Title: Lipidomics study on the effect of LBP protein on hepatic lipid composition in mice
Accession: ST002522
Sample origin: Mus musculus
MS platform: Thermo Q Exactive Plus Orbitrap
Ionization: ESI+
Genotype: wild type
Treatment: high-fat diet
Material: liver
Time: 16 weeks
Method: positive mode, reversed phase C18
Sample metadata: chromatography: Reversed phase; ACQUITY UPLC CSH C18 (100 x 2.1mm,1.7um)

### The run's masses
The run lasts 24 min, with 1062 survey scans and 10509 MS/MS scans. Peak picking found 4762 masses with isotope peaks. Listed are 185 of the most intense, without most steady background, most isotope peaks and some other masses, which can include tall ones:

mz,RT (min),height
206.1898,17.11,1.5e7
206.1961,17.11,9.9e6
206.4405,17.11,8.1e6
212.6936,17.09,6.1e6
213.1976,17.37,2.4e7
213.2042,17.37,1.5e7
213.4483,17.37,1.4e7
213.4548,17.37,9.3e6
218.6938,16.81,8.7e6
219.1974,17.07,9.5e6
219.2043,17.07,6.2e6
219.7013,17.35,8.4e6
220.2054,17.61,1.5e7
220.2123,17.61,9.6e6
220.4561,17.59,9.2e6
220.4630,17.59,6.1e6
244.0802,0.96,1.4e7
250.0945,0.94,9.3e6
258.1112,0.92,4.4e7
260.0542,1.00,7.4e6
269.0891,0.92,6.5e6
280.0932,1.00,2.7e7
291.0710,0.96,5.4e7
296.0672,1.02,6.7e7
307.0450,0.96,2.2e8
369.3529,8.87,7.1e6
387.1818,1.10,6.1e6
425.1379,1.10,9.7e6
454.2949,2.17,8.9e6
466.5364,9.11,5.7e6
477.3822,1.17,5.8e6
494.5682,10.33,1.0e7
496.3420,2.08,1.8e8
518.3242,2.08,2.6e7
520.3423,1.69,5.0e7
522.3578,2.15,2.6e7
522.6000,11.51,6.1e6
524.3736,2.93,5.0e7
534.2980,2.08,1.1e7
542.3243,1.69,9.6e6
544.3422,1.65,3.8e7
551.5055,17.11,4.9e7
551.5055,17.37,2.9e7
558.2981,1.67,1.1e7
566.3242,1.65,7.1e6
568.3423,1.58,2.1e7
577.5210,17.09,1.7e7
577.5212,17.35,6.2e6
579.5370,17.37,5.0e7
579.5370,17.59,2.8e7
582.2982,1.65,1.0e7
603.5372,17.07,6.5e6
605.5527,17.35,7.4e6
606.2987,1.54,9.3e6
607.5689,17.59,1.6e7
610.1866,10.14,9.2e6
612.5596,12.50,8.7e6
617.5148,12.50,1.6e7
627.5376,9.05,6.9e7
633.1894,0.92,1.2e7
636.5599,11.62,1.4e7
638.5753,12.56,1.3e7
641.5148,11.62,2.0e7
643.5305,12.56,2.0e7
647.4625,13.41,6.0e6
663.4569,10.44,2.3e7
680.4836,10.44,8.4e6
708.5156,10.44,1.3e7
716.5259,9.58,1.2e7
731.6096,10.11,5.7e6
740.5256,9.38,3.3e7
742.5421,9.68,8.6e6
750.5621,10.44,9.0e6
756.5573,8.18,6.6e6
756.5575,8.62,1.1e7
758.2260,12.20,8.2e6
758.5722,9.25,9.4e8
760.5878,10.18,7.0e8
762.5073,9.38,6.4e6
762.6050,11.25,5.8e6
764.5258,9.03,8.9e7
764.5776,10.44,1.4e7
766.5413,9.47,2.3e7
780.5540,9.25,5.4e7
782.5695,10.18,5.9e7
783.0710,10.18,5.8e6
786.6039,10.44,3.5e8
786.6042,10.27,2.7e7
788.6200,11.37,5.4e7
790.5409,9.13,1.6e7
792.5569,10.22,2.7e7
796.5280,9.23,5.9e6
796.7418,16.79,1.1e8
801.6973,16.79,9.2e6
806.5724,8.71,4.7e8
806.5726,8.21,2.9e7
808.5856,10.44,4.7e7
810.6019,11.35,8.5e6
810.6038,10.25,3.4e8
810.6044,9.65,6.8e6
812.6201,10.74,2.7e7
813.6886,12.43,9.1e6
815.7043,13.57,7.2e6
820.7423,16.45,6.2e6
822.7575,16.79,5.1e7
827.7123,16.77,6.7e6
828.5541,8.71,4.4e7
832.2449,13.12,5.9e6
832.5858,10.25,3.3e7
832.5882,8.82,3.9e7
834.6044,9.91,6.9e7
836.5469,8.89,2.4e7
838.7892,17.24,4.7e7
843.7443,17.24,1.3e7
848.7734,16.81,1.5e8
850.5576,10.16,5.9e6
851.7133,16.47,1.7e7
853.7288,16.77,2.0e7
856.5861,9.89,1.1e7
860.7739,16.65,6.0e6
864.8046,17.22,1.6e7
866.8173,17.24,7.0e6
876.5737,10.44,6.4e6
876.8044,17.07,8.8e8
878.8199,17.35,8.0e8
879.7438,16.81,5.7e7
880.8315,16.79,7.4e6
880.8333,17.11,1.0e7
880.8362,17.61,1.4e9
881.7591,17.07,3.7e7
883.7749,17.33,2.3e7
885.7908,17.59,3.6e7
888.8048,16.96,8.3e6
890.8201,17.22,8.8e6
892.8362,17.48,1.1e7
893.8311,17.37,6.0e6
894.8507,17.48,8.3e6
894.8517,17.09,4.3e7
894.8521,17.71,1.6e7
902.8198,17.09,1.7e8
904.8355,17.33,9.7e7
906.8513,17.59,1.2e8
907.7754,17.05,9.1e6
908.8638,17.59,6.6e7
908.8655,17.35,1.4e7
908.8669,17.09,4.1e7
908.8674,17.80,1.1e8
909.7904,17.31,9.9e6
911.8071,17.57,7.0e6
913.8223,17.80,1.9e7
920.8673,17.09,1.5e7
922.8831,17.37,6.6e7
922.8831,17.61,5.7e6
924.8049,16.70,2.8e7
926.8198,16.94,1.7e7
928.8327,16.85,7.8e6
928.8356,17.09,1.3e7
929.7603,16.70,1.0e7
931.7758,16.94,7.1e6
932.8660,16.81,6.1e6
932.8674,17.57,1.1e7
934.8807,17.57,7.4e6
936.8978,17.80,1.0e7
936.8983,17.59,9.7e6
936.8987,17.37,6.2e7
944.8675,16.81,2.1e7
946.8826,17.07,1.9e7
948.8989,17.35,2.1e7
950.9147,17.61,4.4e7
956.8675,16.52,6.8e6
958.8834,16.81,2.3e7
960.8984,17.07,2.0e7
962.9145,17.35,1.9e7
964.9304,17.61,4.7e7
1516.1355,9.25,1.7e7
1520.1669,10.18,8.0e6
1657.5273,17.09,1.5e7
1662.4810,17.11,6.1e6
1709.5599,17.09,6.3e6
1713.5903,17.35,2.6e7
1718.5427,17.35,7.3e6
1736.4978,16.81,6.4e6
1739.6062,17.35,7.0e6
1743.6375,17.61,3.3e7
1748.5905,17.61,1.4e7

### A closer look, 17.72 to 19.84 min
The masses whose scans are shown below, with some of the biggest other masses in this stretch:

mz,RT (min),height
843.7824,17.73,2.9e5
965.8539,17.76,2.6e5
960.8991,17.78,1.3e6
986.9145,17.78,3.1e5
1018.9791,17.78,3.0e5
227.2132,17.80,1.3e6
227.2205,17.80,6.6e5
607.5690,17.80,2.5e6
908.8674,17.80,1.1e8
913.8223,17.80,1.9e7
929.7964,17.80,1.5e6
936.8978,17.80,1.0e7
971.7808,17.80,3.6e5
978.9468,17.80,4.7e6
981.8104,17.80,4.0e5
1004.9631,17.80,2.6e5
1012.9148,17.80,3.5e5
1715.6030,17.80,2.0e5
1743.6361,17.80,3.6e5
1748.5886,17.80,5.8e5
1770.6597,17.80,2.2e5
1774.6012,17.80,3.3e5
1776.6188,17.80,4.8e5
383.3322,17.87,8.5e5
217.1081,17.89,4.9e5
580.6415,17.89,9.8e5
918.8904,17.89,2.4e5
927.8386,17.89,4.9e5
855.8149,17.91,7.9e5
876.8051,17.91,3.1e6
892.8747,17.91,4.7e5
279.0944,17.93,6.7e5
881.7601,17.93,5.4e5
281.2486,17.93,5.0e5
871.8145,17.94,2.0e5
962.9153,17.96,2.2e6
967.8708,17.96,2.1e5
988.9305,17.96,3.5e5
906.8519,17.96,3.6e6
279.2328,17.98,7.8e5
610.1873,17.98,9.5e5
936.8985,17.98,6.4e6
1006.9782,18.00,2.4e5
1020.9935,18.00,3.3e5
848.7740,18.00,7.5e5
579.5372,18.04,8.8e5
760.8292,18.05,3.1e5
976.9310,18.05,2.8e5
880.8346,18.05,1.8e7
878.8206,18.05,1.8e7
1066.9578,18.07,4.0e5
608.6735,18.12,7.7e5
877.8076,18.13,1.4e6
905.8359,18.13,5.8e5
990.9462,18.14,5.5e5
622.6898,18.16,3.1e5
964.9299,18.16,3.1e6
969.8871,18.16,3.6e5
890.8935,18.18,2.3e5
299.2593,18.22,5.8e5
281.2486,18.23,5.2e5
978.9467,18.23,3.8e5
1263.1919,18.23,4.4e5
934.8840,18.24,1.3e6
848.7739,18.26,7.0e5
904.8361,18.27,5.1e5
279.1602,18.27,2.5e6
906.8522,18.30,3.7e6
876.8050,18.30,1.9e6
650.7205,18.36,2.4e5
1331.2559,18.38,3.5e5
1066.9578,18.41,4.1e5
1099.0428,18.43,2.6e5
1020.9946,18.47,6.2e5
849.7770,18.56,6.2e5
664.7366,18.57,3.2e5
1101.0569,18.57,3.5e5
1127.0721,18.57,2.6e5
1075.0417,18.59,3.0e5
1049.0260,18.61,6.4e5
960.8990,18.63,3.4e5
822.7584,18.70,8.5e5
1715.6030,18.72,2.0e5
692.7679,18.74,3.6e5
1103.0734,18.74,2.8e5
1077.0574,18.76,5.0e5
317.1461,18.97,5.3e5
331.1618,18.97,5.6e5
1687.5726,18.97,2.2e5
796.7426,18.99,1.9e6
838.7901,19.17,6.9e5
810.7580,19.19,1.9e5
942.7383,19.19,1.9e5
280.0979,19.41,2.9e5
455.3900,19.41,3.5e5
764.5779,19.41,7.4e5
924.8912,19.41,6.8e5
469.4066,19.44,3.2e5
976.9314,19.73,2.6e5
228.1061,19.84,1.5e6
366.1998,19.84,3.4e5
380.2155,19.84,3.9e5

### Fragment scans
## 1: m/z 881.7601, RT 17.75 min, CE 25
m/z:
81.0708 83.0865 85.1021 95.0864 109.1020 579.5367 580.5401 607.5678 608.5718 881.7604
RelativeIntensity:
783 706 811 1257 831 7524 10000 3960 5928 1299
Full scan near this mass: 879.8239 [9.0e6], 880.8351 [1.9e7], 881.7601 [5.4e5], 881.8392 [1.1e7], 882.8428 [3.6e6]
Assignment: The ion is C55H102NaO6+. This ion alone may not settle the call. The spectrum may be mixed.

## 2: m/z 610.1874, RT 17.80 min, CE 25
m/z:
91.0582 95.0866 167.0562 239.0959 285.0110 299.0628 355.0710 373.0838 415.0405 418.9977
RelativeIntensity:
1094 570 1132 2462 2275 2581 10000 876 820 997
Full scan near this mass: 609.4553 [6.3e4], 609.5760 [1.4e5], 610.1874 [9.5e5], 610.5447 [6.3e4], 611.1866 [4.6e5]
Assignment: Likely siloxane background ion. (p = 0.95)

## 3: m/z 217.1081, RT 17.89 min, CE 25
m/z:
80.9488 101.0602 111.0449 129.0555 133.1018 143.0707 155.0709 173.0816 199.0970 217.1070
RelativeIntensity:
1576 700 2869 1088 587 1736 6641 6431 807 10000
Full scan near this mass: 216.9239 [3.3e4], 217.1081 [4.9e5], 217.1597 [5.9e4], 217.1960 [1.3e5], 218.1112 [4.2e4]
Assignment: By mass alone: 129.0555 C6H9O3+, 111.0449 C6H7O2+, 101.0602 C5H9O2+.

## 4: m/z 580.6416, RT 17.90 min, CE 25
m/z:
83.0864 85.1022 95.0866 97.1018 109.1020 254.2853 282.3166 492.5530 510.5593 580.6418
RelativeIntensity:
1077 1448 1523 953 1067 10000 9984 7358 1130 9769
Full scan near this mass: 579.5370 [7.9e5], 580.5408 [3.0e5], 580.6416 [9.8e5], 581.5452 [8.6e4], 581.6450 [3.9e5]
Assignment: The ion is C39H82NO+.

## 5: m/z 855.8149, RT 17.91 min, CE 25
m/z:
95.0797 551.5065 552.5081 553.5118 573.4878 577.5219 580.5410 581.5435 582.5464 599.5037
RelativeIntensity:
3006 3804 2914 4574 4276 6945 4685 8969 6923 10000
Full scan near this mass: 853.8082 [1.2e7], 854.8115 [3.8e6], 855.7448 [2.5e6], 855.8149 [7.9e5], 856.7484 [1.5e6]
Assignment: No annotation. The spectrum may be mixed.

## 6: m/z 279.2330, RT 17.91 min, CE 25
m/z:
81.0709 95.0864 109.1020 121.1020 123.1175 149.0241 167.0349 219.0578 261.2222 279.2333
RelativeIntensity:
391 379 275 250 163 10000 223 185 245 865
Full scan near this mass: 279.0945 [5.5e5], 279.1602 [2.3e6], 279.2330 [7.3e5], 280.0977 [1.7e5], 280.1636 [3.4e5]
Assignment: The ion is C18H31O2+. Some main peaks are unassigned, so the spectrum may be mixed. The spectrum may be mixed.

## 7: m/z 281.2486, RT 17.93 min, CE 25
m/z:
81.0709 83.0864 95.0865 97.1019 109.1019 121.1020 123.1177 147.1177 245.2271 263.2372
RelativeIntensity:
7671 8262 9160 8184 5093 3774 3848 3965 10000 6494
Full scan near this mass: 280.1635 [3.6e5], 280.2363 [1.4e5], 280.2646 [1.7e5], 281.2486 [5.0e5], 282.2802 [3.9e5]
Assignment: The ion is C18H33O2+. (p = 1.00).
Fragment ions: 147.1177 = C11H15+; 123.1177 = C9H15+; 121.1020 = C9H13+; 109.1019 = C8H13+; 97.1019 = C7H13+; 95.0865 = C7H11+; 83.0864 = C6H11+; 81.0709 = C6H9+

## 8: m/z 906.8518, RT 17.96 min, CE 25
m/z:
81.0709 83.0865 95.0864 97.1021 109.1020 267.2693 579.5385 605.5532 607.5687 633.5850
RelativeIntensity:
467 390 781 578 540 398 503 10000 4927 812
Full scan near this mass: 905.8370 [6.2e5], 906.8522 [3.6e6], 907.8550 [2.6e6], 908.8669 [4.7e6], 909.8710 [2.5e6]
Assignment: [M+NH4]+ of TG 54:1, C57H108O6 (rule-based lipid annotation). Sum composition; the individual chains are not resolved.
Fragment ions: 633.5850 = C41H77O4+; 605.5532 = C39H73O4+; 579.5385 = C37H71O4+; 109.1020 = C8H13+; 97.1021 = C7H13+; 95.0864 = C7H11+; 81.0709 = C6H9+

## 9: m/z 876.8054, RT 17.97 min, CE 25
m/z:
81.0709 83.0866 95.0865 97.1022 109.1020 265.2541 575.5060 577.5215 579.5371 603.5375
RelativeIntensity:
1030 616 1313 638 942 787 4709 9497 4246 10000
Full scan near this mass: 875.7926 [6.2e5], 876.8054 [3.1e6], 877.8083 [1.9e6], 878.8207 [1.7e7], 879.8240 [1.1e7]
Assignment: Lipid: TG 52:2 (C55H102O6, [M+NH4]+). Only the total of carbons and double bonds is known.
Fragment ions: 603.5375 = C39H71O4+; 265.2541 = C18H33O+; 109.1020 = C8H13+; 97.1022 = C7H13+; 95.0865 = C7H11+; 83.0866 = C6H11+; 81.0709 = C6H9+

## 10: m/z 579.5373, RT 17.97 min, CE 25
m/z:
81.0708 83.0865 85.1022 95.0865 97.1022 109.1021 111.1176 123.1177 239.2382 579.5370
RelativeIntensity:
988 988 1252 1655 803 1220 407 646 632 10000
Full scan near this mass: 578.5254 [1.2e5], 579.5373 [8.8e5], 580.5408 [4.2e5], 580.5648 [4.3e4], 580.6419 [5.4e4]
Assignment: The ion is C37H71O4+. (p = 0.99). Likely class: Glycerolipids.
Fragment ions: 579.5370 = C37H71O4+ (precursor); 239.2382 = C16H31O+; 123.1177 = C9H15+; 111.1176 = C8H15+; 109.1021 = C8H13+; 97.1022 = C7H13+; 95.0865 = C7H11+; 85.1022 = C6H13+; 83.0865 = C6H11+; 81.0708 = C6H9+

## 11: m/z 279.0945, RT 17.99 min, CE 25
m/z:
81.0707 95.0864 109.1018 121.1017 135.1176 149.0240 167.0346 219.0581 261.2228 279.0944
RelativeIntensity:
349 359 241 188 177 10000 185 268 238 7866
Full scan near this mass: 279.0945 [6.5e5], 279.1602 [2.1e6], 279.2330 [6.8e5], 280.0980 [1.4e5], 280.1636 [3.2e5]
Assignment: Tentative composition C18H16OP+. This scan alone may not settle the call. Some main peaks are unassigned, so the spectrum may be mixed. The spectrum may be mixed.

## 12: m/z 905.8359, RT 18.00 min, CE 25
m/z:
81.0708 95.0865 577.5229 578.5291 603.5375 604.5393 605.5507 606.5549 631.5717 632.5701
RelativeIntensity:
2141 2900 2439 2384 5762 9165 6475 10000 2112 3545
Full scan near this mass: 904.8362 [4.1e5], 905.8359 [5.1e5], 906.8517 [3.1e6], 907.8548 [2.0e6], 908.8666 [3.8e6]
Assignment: The ion is C57H110NO6+. The selected precursor is its M+1 isotope peak.

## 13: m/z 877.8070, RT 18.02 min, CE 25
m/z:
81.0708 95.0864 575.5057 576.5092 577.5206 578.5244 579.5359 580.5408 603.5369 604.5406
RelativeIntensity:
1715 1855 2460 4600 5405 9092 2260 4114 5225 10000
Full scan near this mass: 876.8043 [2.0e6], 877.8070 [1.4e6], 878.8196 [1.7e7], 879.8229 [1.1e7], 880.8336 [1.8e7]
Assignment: The ion is C55H106NO6+. The selected precursor is its M+1 isotope peak.

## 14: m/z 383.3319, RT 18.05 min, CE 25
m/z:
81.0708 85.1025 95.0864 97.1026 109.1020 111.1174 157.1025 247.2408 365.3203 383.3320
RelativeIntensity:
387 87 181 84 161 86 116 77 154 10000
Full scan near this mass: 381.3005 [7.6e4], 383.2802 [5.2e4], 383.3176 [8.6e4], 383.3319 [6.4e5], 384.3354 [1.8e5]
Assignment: The ion is C27H43O+. (p = 1.00). Likely class: Steroids and steroid derivatives.
Fragment ions: 383.3320 = C27H43O+ (precursor); 157.1025 = C12H13+; 111.1174 = C8H15+; 109.1020 = C8H13+; 97.1026 = C7H13+; 95.0864 = C7H11+; 85.1025 = C6H13+; 81.0708 = C6H9+

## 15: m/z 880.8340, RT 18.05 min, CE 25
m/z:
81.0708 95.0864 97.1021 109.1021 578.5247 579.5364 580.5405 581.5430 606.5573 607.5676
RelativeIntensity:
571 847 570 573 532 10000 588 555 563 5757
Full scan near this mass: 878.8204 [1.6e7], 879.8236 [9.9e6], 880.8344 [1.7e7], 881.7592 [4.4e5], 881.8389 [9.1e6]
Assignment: triacylglycerol; TG 52:0; C55H106O6; [M+NH4]+. Sum composition; the individual chains are not resolved.
Fragment ions: 109.1021 = C8H13+; 97.1021 = C7H13+; 95.0864 = C7H11+; 81.0708 = C6H9+

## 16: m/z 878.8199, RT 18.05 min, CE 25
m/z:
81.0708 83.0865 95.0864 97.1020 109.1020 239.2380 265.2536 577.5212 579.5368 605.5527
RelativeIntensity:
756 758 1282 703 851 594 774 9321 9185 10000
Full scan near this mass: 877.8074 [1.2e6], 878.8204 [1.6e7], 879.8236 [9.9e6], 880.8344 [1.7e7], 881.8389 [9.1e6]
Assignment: Lipid: TG 52:1 (C55H104O6, [M+NH4]+).
Fragment ions: 239.2380 = C16H31O+; 109.1020 = C8H13+; 97.1020 = C7H13+; 95.0864 = C7H11+; 83.0865 = C6H11+; 81.0708 = C6H9+

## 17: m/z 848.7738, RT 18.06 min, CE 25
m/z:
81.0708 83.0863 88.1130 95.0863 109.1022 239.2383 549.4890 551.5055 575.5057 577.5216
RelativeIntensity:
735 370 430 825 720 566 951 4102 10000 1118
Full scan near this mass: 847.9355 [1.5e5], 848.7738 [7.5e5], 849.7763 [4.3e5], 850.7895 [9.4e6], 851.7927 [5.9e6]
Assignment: triacylglycerol; TG 50:2; C53H98O6; [M+NH4]+. Only the total of carbons and double bonds is known.
Fragment ions: 239.2383 = C16H31O+; 109.1022 = C8H13+; 95.0863 = C7H11+; 88.1130 = C5H14N+; 81.0708 = C6H9+

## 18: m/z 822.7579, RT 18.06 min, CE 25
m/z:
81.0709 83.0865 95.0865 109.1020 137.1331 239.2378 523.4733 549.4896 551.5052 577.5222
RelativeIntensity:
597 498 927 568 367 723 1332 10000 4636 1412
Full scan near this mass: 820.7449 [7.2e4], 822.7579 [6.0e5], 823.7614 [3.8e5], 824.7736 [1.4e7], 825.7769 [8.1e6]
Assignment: [M+NH4]+ of TG 48:1, C51H96O6 (rule-based lipid annotation).
Fragment ions: 577.5222 = C37H69O4+; 109.1020 = C8H13+; 95.0865 = C7H11+; 83.0865 = C6H11+; 81.0709 = C6H9+

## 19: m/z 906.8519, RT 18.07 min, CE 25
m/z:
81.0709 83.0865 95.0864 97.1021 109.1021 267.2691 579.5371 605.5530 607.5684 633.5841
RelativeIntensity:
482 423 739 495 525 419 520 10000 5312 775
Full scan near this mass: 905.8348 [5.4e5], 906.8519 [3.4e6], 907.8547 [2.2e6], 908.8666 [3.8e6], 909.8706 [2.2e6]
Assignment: [M+NH4]+ of TG 54:1, C57H108O6 (rule-based lipid annotation).
Fragment ions: 109.1021 = C8H13+; 97.1021 = C7H13+; 95.0864 = C7H11+; 83.0865 = C6H11+; 81.0709 = C6H9+

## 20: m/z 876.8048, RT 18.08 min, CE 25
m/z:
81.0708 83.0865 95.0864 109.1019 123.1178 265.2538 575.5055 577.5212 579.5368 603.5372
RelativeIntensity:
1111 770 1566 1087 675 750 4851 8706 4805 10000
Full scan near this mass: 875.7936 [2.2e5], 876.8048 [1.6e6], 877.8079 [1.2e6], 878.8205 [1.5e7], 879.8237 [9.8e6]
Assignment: Level 3: TG 52:2 | C55H102O6 | [M+NH4]+.
Fragment ions: 265.2538 = C18H33O+; 123.1178 = C9H15+; 109.1019 = C8H13+; 95.0864 = C7H11+; 83.0865 = C6H11+; 81.0708 = C6H9+

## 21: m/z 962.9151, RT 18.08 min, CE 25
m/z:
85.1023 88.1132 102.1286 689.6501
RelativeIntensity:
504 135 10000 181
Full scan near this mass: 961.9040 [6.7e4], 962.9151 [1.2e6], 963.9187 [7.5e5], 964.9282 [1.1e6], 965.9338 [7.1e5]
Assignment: The ion is C61H120NO6+. (p = 0.99). Likely class: Glycerolipids.
Fragment ions: 85.1023 = C6H13+

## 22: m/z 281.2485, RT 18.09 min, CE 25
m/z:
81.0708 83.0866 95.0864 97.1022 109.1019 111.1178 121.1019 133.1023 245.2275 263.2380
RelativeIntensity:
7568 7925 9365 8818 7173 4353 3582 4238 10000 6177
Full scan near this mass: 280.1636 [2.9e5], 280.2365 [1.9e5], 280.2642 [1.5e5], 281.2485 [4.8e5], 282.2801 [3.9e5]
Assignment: The ion is C18H33O2+. (p = 1.00). Likely class: Fatty Acyls.
Fragment ions: 245.2275 = C18H29+; 133.1023 = C10H13+; 121.1019 = C9H13+; 111.1178 = C8H15+; 109.1019 = C8H13+; 97.1022 = C7H13+; 95.0864 = C7H11+; 83.0866 = C6H11+; 81.0708 = C6H9+

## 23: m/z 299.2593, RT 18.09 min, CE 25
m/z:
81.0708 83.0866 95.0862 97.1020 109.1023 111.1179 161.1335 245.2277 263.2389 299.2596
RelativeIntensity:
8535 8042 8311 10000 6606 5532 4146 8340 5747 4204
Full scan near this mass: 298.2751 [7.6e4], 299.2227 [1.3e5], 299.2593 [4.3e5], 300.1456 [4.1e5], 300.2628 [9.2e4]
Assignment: The ion is C18H35O3+. (p = 1.00).
Fragment ions: 299.2596 = C18H35O3+ (precursor); 263.2389 = C18H31O+; 245.2277 = C18H29+; 161.1335 = C12H17+; 111.1179 = C8H15+; 109.1023 = C8H13+; 97.1020 = C7H13+; 95.0862 = C7H11+; 83.0866 = C6H11+; 81.0708 = C6H9+

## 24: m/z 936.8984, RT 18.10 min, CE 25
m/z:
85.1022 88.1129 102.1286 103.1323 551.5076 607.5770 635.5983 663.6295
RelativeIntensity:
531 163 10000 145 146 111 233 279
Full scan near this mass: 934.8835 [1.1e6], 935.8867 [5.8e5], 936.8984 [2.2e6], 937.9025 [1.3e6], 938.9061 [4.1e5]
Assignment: The ion is C59H118NO6+. (p = 0.99).
Fragment ions: 85.1022 = C6H13+

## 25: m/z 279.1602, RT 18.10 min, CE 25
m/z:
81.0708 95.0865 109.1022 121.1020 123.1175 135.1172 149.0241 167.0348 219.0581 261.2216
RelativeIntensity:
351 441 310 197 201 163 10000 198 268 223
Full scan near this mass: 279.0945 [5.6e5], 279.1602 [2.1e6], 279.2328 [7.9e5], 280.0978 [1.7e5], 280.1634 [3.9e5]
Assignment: The ion is C16H23O4+. (p = 1.00). Likely class: Benzene and substituted derivatives.
Fragment ions: 149.0241 = C8H5O3+; 95.0865 = C7H11+

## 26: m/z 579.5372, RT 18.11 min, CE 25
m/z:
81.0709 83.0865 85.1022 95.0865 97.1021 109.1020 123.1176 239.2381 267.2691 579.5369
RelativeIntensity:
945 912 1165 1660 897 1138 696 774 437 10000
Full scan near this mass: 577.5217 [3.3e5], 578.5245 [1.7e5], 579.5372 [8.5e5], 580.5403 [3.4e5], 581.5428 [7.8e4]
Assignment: The ion is C37H71O4+. (p = 0.99).
Fragment ions: 579.5369 = C37H71O4+ (precursor); 239.2381 = C16H31O+; 123.1176 = C9H15+; 109.1020 = C8H13+; 97.1021 = C7H13+; 95.0865 = C7H11+; 85.1022 = C6H13+; 83.0865 = C6H11+; 81.0709 = C6H9+

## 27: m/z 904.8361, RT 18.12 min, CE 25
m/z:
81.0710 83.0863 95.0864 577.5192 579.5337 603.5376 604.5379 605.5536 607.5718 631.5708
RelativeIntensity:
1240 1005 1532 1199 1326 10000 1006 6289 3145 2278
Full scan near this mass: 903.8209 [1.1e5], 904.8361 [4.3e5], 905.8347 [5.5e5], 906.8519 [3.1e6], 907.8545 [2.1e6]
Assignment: Level 3: TG 54:2 | C57H106O6 | [M+NH4]+.
Fragment ions: 631.5708 = C41H75O4+; 607.5718 = C39H75O4+; 605.5536 = C39H73O4+; 603.5376 = C39H71O4+; 95.0864 = C7H11+; 83.0863 = C6H11+; 81.0710 = C6H9+

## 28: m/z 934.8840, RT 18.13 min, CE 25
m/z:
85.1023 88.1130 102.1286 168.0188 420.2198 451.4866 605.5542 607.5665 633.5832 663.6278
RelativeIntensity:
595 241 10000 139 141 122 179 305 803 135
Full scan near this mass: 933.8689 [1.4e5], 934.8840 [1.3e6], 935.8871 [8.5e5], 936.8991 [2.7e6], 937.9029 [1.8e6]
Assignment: The ion is C59H116NO6+. (p = 0.98).
Fragment ions: 85.1023 = C6H13+

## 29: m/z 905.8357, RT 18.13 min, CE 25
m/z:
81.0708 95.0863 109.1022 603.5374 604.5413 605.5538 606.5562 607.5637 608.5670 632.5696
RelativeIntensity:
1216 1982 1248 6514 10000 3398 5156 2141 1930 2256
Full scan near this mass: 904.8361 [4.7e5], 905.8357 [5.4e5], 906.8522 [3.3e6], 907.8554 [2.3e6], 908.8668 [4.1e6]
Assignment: Tentative composition C56H109N2O6+. This ion alone may not settle the call. (p = 0.62).
Fragment ions: 608.5670 = C38H74NO4+; 605.5538 = C39H73O4+; 109.1022 = C8H13+; 95.0863 = C7H11+; 81.0708 = C6H9+

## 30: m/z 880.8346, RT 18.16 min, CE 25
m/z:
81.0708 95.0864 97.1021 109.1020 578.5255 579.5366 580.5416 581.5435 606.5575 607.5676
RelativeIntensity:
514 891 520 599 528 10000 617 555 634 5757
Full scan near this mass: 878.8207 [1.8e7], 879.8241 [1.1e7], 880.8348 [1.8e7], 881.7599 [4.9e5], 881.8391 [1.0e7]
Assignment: [M+NH4]+ of TG 52:0, C55H106O6 (rule-based lipid annotation). Only the total of carbons and double bonds is known.
Fragment ions: 109.1020 = C8H13+; 97.1021 = C7H13+; 95.0864 = C7H11+; 81.0708 = C6H9+

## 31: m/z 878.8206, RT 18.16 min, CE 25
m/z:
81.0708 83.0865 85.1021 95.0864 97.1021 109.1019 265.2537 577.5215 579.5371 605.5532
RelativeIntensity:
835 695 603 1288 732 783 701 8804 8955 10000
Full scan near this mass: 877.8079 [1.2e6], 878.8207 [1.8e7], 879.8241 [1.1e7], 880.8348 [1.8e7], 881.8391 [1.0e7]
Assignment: [M+NH4]+ of TG 52:1, C55H104O6 (rule-based lipid annotation). Only the total of carbons and double bonds is known.
Fragment ions: 605.5532 = C39H73O4+; 109.1019 = C8H13+; 97.1021 = C7H13+; 95.0864 = C7H11+; 85.1021 = C6H13+; 83.0865 = C6H11+; 81.0708 = C6H9+

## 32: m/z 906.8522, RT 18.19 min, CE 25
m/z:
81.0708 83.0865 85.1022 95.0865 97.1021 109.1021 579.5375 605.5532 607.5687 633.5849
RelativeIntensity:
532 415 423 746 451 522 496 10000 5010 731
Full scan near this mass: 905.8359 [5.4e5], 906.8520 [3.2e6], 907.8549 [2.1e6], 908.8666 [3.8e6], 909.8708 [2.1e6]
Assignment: triacylglycerol; TG 54:1; C57H108O6; [M+NH4]+. Sum composition; the individual chains are not resolved.
Fragment ions: 633.5849 = C41H77O4+; 605.5532 = C39H73O4+; 579.5375 = C37H71O4+; 109.1021 = C8H13+; 97.1021 = C7H13+; 95.0865 = C7H11+; 85.1022 = C6H13+; 83.0865 = C6H11+; 81.0708 = C6H9+

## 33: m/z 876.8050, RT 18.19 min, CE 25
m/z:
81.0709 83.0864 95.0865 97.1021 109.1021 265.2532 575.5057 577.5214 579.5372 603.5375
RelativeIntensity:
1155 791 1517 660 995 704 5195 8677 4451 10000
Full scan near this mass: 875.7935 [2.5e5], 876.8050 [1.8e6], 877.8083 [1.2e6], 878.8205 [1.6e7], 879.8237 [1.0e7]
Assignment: Level 3: TG 52:2 | C55H102O6 | [M+NH4]+. Sum composition; the individual chains are not resolved.
Fragment ions: 603.5375 = C39H71O4+; 109.1021 = C8H13+; 97.1021 = C7H13+; 95.0865 = C7H11+; 83.0864 = C6H11+; 81.0709 = C6H9+

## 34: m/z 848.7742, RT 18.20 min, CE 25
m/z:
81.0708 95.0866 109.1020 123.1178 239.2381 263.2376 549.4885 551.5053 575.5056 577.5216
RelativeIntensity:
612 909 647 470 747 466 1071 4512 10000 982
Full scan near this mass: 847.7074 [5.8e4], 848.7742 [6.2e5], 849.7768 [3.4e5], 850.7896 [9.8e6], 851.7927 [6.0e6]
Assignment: Lipid: TG 50:2 (C53H98O6, [M+NH4]+).
Fragment ions: 239.2381 = C16H31O+; 123.1178 = C9H15+; 109.1020 = C8H13+; 95.0866 = C7H11+; 81.0708 = C6H9+

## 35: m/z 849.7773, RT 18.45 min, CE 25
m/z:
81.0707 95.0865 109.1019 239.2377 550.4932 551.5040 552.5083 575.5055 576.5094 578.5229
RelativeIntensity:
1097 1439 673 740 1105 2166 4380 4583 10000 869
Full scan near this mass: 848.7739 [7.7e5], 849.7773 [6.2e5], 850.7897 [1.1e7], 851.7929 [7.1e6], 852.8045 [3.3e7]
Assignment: The ion is C53H102NO6+. The selected precursor is its M+1 isotope peak.

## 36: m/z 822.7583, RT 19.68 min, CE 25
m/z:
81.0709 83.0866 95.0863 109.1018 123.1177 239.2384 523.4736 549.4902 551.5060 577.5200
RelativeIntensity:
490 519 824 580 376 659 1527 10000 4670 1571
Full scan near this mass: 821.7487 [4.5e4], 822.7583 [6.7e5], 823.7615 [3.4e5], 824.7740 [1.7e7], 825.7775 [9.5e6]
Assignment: Level 3: TG 48:1 | C51H96O6 | [M+NH4]+.
Fragment ions: 551.5060 = C35H67O4+; 239.2384 = C16H31O+; 109.1018 = C8H13+; 95.0863 = C7H11+; 83.0866 = C6H11+; 81.0709 = C6H9+

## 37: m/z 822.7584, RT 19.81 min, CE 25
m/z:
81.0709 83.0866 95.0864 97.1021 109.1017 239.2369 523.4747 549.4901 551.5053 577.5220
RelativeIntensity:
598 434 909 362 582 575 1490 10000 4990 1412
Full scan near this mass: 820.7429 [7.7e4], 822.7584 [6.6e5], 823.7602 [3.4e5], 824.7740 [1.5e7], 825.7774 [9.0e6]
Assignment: [M+NH4]+ of TG 48:1, C51H96O6 (rule-based lipid annotation). Sum composition; the individual chains are not resolved.
Fragment ions: 577.5220 = C37H69O4+; 523.4747 = C33H63O4+; 109.1017 = C8H13+; 95.0864 = C7H11+; 83.0866 = C6H11+; 81.0709 = C6H9+

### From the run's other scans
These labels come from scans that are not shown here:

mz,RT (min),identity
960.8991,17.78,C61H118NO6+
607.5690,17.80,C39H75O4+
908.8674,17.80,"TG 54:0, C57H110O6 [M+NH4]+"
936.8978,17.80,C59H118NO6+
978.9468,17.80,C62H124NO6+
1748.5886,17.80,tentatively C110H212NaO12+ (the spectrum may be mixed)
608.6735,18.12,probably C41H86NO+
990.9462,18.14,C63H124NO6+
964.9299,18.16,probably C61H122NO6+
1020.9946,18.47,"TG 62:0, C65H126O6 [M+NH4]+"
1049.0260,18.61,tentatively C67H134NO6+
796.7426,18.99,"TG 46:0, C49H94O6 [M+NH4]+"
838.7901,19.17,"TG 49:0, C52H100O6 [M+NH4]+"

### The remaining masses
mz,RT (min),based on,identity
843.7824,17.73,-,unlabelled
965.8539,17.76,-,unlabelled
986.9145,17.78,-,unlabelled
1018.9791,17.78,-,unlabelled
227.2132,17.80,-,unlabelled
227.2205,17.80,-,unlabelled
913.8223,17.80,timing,probably [M+Na]+ of the molecule that gives 908.8674 (TG 54:0)
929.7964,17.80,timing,probably [M+K]+ of the molecule that gives 908.8674 (TG 54:0)
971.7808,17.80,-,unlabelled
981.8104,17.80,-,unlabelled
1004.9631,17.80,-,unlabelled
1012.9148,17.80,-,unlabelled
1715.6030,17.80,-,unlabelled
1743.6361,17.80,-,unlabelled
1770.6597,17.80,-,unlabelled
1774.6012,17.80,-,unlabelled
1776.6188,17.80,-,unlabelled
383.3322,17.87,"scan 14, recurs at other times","C27H43O+ (perhaps background, or a peak's tail)"
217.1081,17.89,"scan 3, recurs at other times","unlabelled (perhaps background, or a peak's tail)"
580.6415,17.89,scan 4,probably C39H82NO+
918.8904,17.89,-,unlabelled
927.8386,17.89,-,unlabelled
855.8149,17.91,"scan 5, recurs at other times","unlabelled (perhaps background, or a peak's tail)"
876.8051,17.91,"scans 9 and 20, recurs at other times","TG 52:2, C55H102O6 [M+NH4]+ (perhaps background, or a peak's tail)"
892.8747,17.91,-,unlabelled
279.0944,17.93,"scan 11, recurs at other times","tentatively C18H16OP+ (the spectrum may be mixed) (perhaps background, or a peak's tail)"
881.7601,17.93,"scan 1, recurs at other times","probably C55H102NaO6+ (the spectrum may be mixed) (perhaps background, or a peak's tail)"
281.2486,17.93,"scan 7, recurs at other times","C18H33O2+ (perhaps background, or a peak's tail)"
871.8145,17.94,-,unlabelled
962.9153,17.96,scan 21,C61H120NO6+
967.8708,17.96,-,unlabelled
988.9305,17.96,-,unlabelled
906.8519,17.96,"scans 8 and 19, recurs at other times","TG 54:1, C57H108O6 [M+NH4]+ (perhaps background, or a peak's tail)"
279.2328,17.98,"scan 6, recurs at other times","probably C18H31O2+ (the spectrum may be mixed) (perhaps background, or a peak's tail)"
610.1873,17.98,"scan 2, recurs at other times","probably a siloxane background ion (perhaps background, or a peak's tail)"
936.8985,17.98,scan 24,C59H118NO6+
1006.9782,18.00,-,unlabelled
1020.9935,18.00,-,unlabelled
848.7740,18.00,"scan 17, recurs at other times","TG 50:2, C53H98O6 [M+NH4]+ (perhaps background, or a peak's tail)"
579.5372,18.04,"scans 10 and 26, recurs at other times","C37H71O4+ (perhaps background, or a peak's tail)"
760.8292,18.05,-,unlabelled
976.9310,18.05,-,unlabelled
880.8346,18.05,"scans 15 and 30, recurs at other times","TG 52:0, C55H106O6 [M+NH4]+ (perhaps background, or a peak's tail)"
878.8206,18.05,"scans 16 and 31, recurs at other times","TG 52:1, C55H104O6 [M+NH4]+ (perhaps background, or a peak's tail)"
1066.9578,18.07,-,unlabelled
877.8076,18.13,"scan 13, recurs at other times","perhaps an isotope peak of C55H106NO6+ (perhaps background, or a peak's tail)"
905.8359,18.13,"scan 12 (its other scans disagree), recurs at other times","perhaps an isotope peak of C57H110NO6+ (perhaps background, or a peak's tail)"
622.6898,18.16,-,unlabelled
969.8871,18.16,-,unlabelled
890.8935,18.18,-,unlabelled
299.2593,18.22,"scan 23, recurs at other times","C18H35O3+ (perhaps background, or a peak's tail)"
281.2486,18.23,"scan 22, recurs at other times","C18H33O2+ (perhaps background, or a peak's tail)"
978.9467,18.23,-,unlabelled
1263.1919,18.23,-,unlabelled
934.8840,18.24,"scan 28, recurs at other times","C59H116NO6+ (perhaps background, or a peak's tail)"
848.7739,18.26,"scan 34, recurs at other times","TG 50:2, C53H98O6 [M+NH4]+ (perhaps background, or a peak's tail)"
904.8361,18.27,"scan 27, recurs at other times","TG 54:2, C57H106O6 [M+NH4]+ (perhaps background, or a peak's tail)"
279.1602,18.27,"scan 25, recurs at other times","C16H23O4+ (perhaps background, or a peak's tail)"
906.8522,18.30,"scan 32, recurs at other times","TG 54:1, C57H108O6 [M+NH4]+ (perhaps background, or a peak's tail)"
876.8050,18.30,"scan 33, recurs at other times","TG 52:2, C55H102O6 [M+NH4]+ (perhaps background, or a peak's tail)"
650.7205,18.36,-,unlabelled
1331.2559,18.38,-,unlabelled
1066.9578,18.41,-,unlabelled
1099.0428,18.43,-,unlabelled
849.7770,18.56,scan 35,perhaps an isotope peak of C53H102NO6+
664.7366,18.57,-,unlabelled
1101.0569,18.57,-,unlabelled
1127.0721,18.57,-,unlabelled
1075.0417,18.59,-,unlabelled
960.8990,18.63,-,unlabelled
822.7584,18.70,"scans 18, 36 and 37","TG 48:1, C51H96O6 [M+NH4]+"
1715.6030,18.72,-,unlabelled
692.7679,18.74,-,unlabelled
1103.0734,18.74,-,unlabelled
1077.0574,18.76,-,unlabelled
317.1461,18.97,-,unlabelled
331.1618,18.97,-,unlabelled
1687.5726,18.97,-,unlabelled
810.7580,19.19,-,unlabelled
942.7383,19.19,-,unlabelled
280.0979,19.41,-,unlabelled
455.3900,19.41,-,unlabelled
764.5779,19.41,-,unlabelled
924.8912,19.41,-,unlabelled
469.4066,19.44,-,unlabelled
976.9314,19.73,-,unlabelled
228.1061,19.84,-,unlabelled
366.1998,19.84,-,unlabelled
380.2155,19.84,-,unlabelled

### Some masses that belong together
- At 17.80 min, 3 masses probably come from one molecule, TG 54:0 (C57H110O6): 908.8674 [M+NH4]+, 913.8223 [M+Na]+ and 929.7964 [M+K]+.